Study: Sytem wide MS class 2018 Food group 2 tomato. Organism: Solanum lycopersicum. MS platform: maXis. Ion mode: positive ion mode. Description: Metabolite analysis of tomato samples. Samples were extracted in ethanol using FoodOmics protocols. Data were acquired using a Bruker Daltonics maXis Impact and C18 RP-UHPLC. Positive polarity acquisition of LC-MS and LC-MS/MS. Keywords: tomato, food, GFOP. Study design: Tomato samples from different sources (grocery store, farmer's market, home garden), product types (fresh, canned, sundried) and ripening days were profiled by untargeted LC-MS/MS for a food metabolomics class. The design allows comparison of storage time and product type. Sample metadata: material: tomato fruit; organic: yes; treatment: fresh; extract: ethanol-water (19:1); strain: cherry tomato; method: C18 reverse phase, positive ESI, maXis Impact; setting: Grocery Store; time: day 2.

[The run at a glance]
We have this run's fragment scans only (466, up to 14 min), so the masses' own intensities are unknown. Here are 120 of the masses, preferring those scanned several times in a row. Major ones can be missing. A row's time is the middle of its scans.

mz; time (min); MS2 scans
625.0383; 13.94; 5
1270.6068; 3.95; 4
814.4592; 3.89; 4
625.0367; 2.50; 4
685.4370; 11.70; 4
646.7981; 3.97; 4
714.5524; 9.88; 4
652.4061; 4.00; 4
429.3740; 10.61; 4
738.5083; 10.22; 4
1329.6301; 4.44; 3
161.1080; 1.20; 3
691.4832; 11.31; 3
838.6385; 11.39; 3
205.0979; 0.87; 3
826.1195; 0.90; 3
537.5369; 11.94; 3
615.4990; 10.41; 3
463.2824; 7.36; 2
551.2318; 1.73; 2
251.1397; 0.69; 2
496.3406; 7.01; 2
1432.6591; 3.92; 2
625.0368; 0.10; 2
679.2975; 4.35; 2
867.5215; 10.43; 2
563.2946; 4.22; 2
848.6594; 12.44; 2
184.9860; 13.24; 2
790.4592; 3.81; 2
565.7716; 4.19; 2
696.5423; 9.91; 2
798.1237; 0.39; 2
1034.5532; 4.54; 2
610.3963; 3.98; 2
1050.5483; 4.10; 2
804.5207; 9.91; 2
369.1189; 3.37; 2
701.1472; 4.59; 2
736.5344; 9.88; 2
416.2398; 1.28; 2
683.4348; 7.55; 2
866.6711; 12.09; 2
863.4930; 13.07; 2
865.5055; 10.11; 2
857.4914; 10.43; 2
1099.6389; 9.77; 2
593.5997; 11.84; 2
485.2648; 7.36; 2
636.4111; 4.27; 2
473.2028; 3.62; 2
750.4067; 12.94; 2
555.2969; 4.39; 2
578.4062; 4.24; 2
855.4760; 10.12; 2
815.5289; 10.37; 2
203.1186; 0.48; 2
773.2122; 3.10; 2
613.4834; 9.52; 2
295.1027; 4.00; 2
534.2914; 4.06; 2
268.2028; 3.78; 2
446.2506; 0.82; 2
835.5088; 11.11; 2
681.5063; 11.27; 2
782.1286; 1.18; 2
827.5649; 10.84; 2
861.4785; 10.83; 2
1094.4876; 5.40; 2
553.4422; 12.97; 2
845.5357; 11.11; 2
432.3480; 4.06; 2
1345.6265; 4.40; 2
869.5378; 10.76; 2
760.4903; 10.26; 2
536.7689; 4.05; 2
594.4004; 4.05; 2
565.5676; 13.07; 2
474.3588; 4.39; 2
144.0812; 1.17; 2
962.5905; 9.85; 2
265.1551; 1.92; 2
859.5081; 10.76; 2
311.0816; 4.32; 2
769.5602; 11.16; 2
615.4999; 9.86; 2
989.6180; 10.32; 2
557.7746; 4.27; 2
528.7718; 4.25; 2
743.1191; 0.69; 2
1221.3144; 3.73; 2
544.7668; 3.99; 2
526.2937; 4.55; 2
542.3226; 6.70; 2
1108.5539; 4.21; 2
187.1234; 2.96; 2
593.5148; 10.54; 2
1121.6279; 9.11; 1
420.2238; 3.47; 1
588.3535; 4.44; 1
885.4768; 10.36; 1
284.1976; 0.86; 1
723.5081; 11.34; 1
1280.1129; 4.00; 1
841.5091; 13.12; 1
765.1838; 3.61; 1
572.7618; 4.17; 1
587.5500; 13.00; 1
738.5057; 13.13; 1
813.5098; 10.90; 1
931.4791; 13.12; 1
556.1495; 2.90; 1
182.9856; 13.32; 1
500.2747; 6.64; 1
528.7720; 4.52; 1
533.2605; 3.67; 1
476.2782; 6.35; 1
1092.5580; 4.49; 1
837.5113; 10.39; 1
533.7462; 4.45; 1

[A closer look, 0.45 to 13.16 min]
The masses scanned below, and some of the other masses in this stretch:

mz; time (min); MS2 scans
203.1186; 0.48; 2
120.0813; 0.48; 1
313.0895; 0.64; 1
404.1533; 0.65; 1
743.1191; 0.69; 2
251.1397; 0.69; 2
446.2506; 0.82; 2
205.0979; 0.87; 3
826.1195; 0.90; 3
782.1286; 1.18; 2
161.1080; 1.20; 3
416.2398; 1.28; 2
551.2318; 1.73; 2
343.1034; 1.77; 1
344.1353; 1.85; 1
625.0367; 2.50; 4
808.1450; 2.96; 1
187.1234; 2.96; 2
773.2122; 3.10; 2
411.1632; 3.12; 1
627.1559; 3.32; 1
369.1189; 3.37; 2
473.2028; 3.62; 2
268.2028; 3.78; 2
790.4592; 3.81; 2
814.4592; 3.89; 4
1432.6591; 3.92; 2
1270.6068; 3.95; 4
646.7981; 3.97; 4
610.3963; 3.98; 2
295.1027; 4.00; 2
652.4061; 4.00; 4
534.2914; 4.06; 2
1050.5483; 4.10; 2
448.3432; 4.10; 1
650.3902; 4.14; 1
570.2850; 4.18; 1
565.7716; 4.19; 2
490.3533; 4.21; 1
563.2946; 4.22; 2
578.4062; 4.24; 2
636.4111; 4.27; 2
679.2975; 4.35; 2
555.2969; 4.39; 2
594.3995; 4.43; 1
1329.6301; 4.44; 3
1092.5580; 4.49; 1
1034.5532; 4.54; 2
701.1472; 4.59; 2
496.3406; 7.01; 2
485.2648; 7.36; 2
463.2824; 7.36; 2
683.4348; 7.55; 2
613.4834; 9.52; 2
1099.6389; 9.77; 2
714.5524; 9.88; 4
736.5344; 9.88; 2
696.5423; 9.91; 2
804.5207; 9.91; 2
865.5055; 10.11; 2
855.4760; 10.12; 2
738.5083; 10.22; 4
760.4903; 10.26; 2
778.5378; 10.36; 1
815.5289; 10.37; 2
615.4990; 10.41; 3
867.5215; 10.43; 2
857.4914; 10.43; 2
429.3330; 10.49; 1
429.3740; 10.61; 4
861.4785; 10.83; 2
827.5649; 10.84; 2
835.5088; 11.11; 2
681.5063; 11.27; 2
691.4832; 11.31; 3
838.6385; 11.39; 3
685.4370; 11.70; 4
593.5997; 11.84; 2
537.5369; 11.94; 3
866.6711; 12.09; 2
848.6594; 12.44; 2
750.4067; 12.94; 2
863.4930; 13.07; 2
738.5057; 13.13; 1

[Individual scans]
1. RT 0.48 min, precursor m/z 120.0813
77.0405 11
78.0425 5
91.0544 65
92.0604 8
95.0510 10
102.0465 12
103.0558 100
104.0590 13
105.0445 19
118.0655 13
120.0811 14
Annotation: Ion formula C8H10N+; adduct and structure open. Possibly formed in the source.

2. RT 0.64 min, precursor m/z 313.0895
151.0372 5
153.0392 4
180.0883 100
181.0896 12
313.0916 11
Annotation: Ion formula C12H18NaO8+; adduct and structure open. A better scan would help confirm this. Much of the strong signal is not assigned to this ion.

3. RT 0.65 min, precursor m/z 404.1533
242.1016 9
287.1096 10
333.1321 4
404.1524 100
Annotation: Ion formula C15H27NNaO10+; adduct and structure open. A better scan would help confirm this.

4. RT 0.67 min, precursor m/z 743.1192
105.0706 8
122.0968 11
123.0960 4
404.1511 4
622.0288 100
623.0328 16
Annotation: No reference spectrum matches. Formula: undetermined. By mass alone: 122.0968 C8H12N+, 105.0706 C8H9+.

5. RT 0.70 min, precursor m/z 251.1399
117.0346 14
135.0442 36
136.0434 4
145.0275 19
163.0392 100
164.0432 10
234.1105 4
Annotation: [M+H]+ of C13H18N2O3, probably Caffeoyl putrescin, NCCCCNC(=O)C=Cc1ccc(O)c(O)c1. (p = 0.88). Class: Cinnamic acids and derivatives.
Chance of each structure for C13H18N2O3 [M+H]+:
- Caffeoyl putrescin, NCCCCNC(=O)C=Cc1ccc(O)c(O)c1 0.88
- something else 0.12
Assigned peaks:
- 117.0346 = C8H5O+
- 135.0442 = C8H7O2+ (piece *C=Cc1ccc(O)c(O)c1)
- 163.0392 = C9H7O3+ caffeoyl acylium

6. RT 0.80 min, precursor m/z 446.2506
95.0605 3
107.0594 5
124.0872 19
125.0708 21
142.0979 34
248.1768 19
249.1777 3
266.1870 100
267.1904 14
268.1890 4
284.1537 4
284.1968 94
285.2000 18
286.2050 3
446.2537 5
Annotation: C20H36N3O8+; most likely C20H35N3O8 as [M+H]+. No structure assigned. (p = 0.80).
Assigned peaks:
- 124.0872 = C6H10N3+
- 125.0708 = C6H9N2O+
- 142.0979 = C6H12N3O+
- 248.1768 = C14H22N3O+
- 266.1870 = C14H24N3O2+
- 446.2537 = C20H36N3O8+ precursor

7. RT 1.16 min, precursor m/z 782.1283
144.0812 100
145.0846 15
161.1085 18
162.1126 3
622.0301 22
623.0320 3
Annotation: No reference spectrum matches. Formula: undetermined. By mass alone: 161.1085 C10H13N2+, 144.0812 C10H10N+.

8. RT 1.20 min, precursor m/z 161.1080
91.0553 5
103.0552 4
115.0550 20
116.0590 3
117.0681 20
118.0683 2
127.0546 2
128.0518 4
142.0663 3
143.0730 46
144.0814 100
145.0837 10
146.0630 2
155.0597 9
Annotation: [M+H]+ of C10H12N2, probably Tryptamine, NCCc1c[nH]c2ccccc12. (p = 0.83).
Chance of each structure for C10H12N2 [M+H]+:
- Tryptamine, NCCc1c[nH]c2ccccc12 0.83
- something else 0.17
Assigned peaks:
- 91.0553 = C7H7+
- 115.0550 = C9H7+
- 143.0730 = C10H9N+•
- 144.0814 = C10H10N+

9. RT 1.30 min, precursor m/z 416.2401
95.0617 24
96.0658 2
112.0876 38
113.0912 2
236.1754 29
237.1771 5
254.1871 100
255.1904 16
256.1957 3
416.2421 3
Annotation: C19H34N3O7+; most likely C19H33N3O7 as [M+H]+. No structure assigned. (p = 0.81).
Assigned peaks:
- 95.0617 = C5H7N2+
- 112.0876 = C5H10N3+
- 254.1871 = C13H24N3O2+
- 416.2421 = C19H34N3O7+ precursor

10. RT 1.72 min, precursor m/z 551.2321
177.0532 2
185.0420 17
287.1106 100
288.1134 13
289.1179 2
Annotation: Ion formula probably C22H40NaO14+. (p = 0.70).
Assigned peaks:
- 185.0420 = C6H10NaO5+
- 287.1106 = C11H20NaO7+

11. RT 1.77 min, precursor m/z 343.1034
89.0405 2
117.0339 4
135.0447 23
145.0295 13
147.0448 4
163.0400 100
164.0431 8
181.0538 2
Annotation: Tentatively Caffeic acid hexoside, O=C(C=Cc1ccc(O)c(O)c1)OC1OC(CO)C(O)C(O)C1O or a related isomer (C15H18O9, [M+H]+). (p = 0.60). Class: Cinnamic acids and derivatives.
Assigned peaks:
- 135.0447 = C8H7O2+
- 145.0295 = C9H5O2+
- 147.0448 = C9H7O2+
- 163.0400 = C9H7O3+

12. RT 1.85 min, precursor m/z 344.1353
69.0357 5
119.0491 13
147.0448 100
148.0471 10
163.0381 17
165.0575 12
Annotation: Tentatively Coumaroyl Hexoside, O=C(C=Cc1ccc(O)cc1)OC1OC(CO)C(O)C(O)C1O or a related isomer (C15H18O8, [M+NH4]+). (p = 0.57). Class: Cinnamic acids and derivatives.
Assigned peaks:
- 119.0491 = C8H7O+
- 147.0448 = C9H7O2+
- 165.0575 = C12H7N+•

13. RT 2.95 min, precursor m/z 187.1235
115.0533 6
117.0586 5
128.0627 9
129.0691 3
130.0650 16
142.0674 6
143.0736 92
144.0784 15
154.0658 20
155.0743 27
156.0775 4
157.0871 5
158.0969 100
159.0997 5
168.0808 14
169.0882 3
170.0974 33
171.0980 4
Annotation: Tentatively Tetrahydroharman, CC1NCCc2c1[nH]c1ccccc21 (C12H14N2, [M+H]+). (p = 0.63).
Chance of each structure for C12H14N2 [M+H]+:
- Tetrahydroharman, CC1NCCc2c1[nH]c1ccccc21 0.63
- 1-methyl-2,3,4,5-tetrahydro-1H-pyrido[4,3-b]indole, CC1NCCc2[nH]c3ccccc3c21 0.06
- something else 0.31
Assigned peaks:
- 130.0650 = C9H8N+
- 143.0736 = C10H9N+•
- 155.0743 = C11H9N+•
- 158.0969 = C11H12N+
- 170.0974 = C12H12N+

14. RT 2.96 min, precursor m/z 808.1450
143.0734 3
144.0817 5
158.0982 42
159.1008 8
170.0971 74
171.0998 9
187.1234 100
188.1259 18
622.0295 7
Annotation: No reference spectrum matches. Formula: undetermined. By mass alone: 170.0971 C12H12N+, 144.0817 C10H10N+.

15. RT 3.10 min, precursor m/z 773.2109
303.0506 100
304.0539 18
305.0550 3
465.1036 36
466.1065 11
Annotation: Tentatively CC1OC(OCC2OC(Oc3cc(O)c4c(=O)c(OC5OC(CO)C(O)C(O)C5O)c(-c5ccc(O)c(O)c5)oc4c3)C(O)C(O)C2O)C(O)C(O)C1O or a related isomer (C33H40O21, [M+H]+). (p = 0.53).
Assigned peaks:
- 303.0506 = C15H11O7+
- 465.1036 = C21H21O12+

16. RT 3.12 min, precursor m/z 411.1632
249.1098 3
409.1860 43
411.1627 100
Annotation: C18H28NaO9+; most likely C18H28O9 as [M+Na]+. No structure assigned.

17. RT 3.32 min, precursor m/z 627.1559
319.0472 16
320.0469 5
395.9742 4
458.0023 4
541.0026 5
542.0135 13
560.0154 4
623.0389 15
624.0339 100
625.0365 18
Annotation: Ion formula C27H31O17+; adduct and structure open. Much of the strong signal is not assigned to this ion.

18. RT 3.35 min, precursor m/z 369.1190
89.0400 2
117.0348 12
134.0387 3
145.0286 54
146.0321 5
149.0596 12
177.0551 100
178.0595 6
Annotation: Tentatively 3-O-Feruloylquinic acid, COc1cc(C=CC(=O)OC2CC(O)(C(=O)O)CC(O)C2O)ccc1O (C17H20O9, [M+H]+). (p = 0.68). Class: Organooxygen compounds.
Chance of each structure for C17H20O9 [M+H]+:
- 3-O-Feruloylquinic acid, COc1cc(C=CC(=O)OC2CC(O)(C(=O)O)CC(O)C2O)ccc1O 0.68
- COc1ccc(C=CC(=O)OC2CC(O)(C(=O)O)CC(O)C2O)cc1O 0.08
- 4-Feruloylquinic acid, COc1cc(C=CC(=O)OC2C(O)CC(O)(C(=O)O)CC2O)ccc1O 0.04
- something else 0.20
Assigned peaks:
- 117.0348 = C8H5O+
- 145.0286 = C9H5O2+
- 149.0596 = C9H9O2+
- 177.0551 = C10H9O3+

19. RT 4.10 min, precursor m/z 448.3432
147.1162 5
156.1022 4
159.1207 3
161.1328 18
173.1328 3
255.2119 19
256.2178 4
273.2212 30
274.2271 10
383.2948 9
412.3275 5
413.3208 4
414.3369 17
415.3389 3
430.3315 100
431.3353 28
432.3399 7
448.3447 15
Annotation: Ion formula C27H46NO4+; adduct and structure open.

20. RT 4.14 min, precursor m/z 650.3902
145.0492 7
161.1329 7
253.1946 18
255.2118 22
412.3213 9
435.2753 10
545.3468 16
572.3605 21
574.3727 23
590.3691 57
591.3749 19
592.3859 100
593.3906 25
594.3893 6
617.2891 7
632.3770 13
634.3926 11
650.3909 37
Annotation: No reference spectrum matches. Formula: undetermined. Mass differences fit C2H4O2 to 590.3691. By mass alone: 161.1329 C12H17+.

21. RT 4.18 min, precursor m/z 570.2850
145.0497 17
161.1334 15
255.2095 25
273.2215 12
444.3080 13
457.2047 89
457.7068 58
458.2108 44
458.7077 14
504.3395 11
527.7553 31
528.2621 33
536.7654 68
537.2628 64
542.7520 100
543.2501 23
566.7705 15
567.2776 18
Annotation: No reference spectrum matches. Formula: undetermined. By mass alone: 161.1334 C12H17+.

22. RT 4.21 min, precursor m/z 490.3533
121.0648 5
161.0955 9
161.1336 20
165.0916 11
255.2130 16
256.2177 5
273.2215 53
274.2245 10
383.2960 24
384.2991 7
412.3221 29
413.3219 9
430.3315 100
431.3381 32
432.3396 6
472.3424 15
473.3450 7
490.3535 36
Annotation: C29H48NO5+; most likely C29H47NO5 as [M+H]+. No structure assigned.

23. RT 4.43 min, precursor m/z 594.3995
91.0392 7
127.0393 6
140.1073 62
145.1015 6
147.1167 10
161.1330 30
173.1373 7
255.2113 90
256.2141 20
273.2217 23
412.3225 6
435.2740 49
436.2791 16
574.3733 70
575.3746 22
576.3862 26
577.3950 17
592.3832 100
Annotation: Ion formula C33H56NO8+; adduct and structure open. A better scan would help confirm this.

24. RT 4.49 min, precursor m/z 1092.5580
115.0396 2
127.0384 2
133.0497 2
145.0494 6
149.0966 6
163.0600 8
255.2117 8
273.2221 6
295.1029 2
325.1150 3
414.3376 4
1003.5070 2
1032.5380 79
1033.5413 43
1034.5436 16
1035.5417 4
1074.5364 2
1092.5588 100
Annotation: Ion formula probably C52H86NO23+. (p = 0.53).
Chance of each structure for C52H85NO23 [M+H]+:
- CC(=O)OC1CC(C)CNC12OC1CC3C4CCC5CC(OC6OC(CO)C(OC7OC(CO)C(O)C(OC8OCC(O)C(O)C8O)C7OC7OC(CO)C(O)C(O)C7O)C(O)C6O)CCC5(C)C4CCC3(C)C1C2C 0.40
- something else 0.60
Assigned peaks:
- 145.0494 = C6H9O4+
- 149.0966 = C10H13O+
- 163.0600 = C6H11O5+
- 255.2117 = C19H27+
- 273.2221 = C19H29O+
- 414.3376 = C27H44NO2+
- 1032.5380 = C50H82NO21+
- 1035.5417 = C50H83O22+
- 1092.5588 = C52H86NO23+ precursor

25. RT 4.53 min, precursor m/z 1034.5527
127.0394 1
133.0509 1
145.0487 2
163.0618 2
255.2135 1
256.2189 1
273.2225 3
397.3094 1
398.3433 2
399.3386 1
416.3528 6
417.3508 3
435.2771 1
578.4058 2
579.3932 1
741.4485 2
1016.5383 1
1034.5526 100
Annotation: [M+H]+ of C50H83NO21; probably Tomatine, CC1CCC2(NC1)OC1CC3C4CCC5CC(OC6OC(CO)C(OC7OC(CO)C(O)C(OC8OCC(O)C(O)C8O)C7OC7OC(CO)C(O)C(O)C7O)C(O)C6O)CCC5(C)C4CCC3(C)C1C2C or a near isomer. (p = 0.85). Class: Steroids and steroid derivatives.
Assigned peaks:
- 127.0394 = C6H7O3+
- 133.0509 = C5H9O4+
- 163.0618 = C6H11O5+
- 256.2189 = C19H28+•
- 273.2225 = C19H29O+
- 398.3433 = C27H44NO+
- 416.3528 = C27H46NO2+
- 435.2771 = C25H39O6+
- 578.4058 = C33H56NO7+
- 579.3932 = C33H55O8+
- 1034.5526 = C50H84NO21+ precursor

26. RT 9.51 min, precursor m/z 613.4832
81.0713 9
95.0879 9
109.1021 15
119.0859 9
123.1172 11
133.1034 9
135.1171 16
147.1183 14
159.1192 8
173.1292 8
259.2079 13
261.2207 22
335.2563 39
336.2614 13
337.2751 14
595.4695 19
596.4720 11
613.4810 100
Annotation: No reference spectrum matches. Formula: undetermined. By mass alone: 173.1292 C8H17N2O2+, 135.1171 C10H15+, 123.1172 C9H15+, 119.0859 C9H11+, 109.1021 C8H13+.

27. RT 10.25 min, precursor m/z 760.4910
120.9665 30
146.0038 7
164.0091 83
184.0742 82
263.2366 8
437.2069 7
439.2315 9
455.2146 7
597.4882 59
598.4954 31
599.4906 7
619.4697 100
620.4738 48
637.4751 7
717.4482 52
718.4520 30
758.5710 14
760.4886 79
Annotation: Ion formula C41H72NNaO8P+; adduct and structure open. (p = 0.98). Class: Glycerophospholipids.
Assigned peaks:
- 164.0091 = C2H8NNaO4P+
- 263.2366 = C16H32NaO+
- 437.2069 = C21H35NaO6P+
- 637.4751 = C39H67NaO3P+
- 717.4482 = C39H67NaO8P+
- 760.4886 = C41H72NNaO8P+ precursor

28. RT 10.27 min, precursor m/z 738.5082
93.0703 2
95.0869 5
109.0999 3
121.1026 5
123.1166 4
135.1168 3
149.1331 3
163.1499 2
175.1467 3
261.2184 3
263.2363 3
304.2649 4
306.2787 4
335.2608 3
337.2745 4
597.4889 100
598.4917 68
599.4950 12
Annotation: Lipid: PE 36:5 (C41H72NO8P, [M+H]+).
Assigned peaks:
- 95.0869 = C7H11+
- 121.1026 = C9H13+
- 304.2649 = C20H34NO+

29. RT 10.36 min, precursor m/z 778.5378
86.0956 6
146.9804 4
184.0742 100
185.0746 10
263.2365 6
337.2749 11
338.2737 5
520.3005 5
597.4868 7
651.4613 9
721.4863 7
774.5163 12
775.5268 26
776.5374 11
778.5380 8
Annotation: Likely the lipid PC 36:6 (C44H76NO8P, [M+H]+). (p = 0.71).
Assigned peaks:
- 184.0742 = C5H15NO4P+
- 337.2749 = C21H37O3+
- 597.4868 = C32H70O7P+
- 778.5380 = C44H77NO8P+ precursor

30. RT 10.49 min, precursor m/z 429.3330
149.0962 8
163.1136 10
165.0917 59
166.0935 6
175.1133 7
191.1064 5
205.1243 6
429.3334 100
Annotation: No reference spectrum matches. Tentative formulas, best first: C23H45N2O5+ 0.21.

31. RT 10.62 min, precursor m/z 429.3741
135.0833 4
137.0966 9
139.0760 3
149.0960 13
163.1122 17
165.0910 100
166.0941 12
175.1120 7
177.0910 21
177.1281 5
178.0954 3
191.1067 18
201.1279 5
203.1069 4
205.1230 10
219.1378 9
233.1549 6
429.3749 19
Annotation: C29H49O2+; most likely C29H48O2 as [M+H]+. No structure assigned. (p = 0.72). Class: Prenol lipids.
Assigned peaks:
- 137.0966 = C9H13O+
- 149.0960 = C10H13O+
- 163.1122 = C11H15O+
- 165.0910 = C10H13O2+
- 175.1120 = C12H15O+
- 177.0910 = C11H13O2+
- 177.1281 = C12H17O+
- 191.1067 = C12H15O2+
- 201.1279 = C14H17O+
- 203.1069 = C13H15O2+
- 205.1230 = C13H17O2+
- 233.1549 = C15H21O2+
- 429.3749 = C29H49O2+ precursor

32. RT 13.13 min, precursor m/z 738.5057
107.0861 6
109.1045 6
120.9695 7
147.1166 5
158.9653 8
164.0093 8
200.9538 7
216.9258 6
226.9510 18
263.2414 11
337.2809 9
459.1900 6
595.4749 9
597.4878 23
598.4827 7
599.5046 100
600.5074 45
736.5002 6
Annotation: C39H74NNaO8P+; most likely C39H74NO8P as [M+Na]+. No structure assigned. (p = 0.83).
Assigned peaks:
- 107.0861 = C8H11+
- 120.9695 = C2H2O4P+
- 147.1166 = C11H15+
- 164.0093 = C2H8NNaO4P+
- 597.4878 = C37H66NaO4+
- 599.5046 = C37H68NaO4+

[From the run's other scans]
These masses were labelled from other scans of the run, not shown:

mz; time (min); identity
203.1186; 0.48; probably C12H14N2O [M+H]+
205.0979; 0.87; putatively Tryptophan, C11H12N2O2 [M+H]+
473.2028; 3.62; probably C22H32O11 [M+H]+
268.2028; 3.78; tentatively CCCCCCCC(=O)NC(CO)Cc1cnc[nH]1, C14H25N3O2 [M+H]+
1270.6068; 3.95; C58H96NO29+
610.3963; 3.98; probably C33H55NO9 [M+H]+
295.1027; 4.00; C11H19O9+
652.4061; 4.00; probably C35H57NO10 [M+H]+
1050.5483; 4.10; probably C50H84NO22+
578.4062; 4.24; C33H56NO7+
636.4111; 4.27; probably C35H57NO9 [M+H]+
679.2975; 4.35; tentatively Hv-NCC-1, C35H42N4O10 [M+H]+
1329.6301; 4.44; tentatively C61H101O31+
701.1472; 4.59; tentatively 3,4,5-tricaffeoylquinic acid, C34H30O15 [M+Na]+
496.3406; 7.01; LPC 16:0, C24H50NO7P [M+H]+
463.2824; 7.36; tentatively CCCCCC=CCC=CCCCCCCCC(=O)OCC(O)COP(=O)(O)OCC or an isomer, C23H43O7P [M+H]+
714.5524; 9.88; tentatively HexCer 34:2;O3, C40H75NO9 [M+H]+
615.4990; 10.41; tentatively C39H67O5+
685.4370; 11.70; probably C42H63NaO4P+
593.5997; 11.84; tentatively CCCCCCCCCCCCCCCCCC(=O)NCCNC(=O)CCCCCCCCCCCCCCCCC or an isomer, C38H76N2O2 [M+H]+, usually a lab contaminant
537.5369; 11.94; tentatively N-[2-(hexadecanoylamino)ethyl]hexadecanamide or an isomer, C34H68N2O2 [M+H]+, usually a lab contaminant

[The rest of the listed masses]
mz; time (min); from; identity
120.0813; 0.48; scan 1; probably C8H10N+
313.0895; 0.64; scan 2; probably C12H18NaO8+ (the spectrum may be mixed)
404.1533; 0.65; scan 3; probably C15H27NNaO10+
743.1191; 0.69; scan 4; no label
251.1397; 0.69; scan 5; likely Caffeoyl putrescin, C13H18N2O3 [M+H]+
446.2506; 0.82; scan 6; probably C20H35N3O8 [M+H]+
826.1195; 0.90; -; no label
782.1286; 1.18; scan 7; no label
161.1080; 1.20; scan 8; likely Tryptamine, C10H12N2 [M+H]+
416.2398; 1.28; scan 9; probably C19H33N3O7 [M+H]+
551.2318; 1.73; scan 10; tentatively C22H40NaO14+
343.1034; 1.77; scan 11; tentatively Caffeic acid hexoside or an isomer, C15H18O9 [M+H]+
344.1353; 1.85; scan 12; tentatively Coumaroyl Hexoside or an isomer, C15H18O8 [M+NH4]+
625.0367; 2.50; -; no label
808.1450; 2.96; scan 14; no label
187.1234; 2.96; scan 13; tentatively Tetrahydroharman, C12H14N2 [M+H]+
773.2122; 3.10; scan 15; tentatively CC1OC(OCC2OC(Oc3cc(O)c4c(=O)c(OC5OC(CO)C(O)C(O)C5O)c(-c5ccc(O)c(O)c5)oc4c3)C(O)C(O)C2O)C(O)C(O)C1O or an isomer, C33H40O21 [M+H]+
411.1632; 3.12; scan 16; probably C18H28O9 [M+Na]+
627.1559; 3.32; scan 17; probably C27H31O17+ (the spectrum may be mixed)
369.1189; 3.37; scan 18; tentatively 3-O-Feruloylquinic acid, C17H20O9 [M+H]+
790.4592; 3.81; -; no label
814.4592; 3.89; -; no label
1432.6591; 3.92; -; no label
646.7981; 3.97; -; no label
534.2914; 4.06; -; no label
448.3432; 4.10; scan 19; probably C27H46NO4+
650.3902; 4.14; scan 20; no label
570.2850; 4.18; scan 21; no label
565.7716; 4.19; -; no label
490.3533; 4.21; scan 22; probably C29H47NO5 [M+H]+
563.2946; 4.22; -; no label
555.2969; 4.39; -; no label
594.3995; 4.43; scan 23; probably C33H56NO8+
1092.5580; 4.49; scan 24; tentatively C52H86NO23+
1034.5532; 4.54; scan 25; likely Tomatine or an isomer, C50H83NO21 [M+H]+
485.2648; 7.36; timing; probably [M+Na]+ of the molecule that gives 463.2824 (tentatively CCCCCC=CCC=CCCCCCCCC(=O)OCC(O)COP(=O)(O)OCC or an isomer)
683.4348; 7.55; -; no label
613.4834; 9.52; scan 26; no label
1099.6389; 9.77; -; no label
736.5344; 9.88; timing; probably [M+Na]+ of the molecule that gives 714.5524 (tentatively HexCer 34:2;O3)
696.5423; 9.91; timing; probably [M+H-H2O]+ of the molecule that gives 714.5524 (tentatively HexCer 34:2;O3)
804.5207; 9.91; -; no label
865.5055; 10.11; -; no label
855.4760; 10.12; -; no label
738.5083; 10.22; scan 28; PE 36:5, C41H72NO8P [M+H]+
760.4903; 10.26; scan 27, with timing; probably [M+Na]+ of the molecule that gives 738.5083 (PE 36:5)
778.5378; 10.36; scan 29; likely PC 36:6, C44H76NO8P [M+H]+
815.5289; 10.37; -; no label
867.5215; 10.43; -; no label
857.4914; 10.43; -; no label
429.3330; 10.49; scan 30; no label
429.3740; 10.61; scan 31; probably C29H48O2 [M+H]+
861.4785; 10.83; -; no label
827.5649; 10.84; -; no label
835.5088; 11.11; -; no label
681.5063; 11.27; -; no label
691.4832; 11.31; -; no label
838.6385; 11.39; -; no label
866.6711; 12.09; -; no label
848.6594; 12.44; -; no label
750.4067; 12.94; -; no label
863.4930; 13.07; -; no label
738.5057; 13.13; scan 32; probably C39H74NO8P [M+Na]+

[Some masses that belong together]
- At 7.36 min, 2 masses probably come from one molecule, tentatively CCCCCC=CCC=CCCCCCCCC(=O)OCC(O)COP(=O)(O)OCC or an isomer (C23H43O7P): 463.2824 [M+H]+ and 485.2648 [M+Na]+.
- At 9.88 min, 3 masses probably come from one molecule, tentatively HexCer 34:2;O3 (C40H75NO9): 714.5524 [M+H]+, 736.5344 [M+Na]+ and 696.5423 [M+H-H2O]+.
- At 10.22 min, 2 masses probably come from one molecule, PE 36:5 (C41H72NO8P): 738.5083 [M+H]+ and 760.4903 [M+Na]+.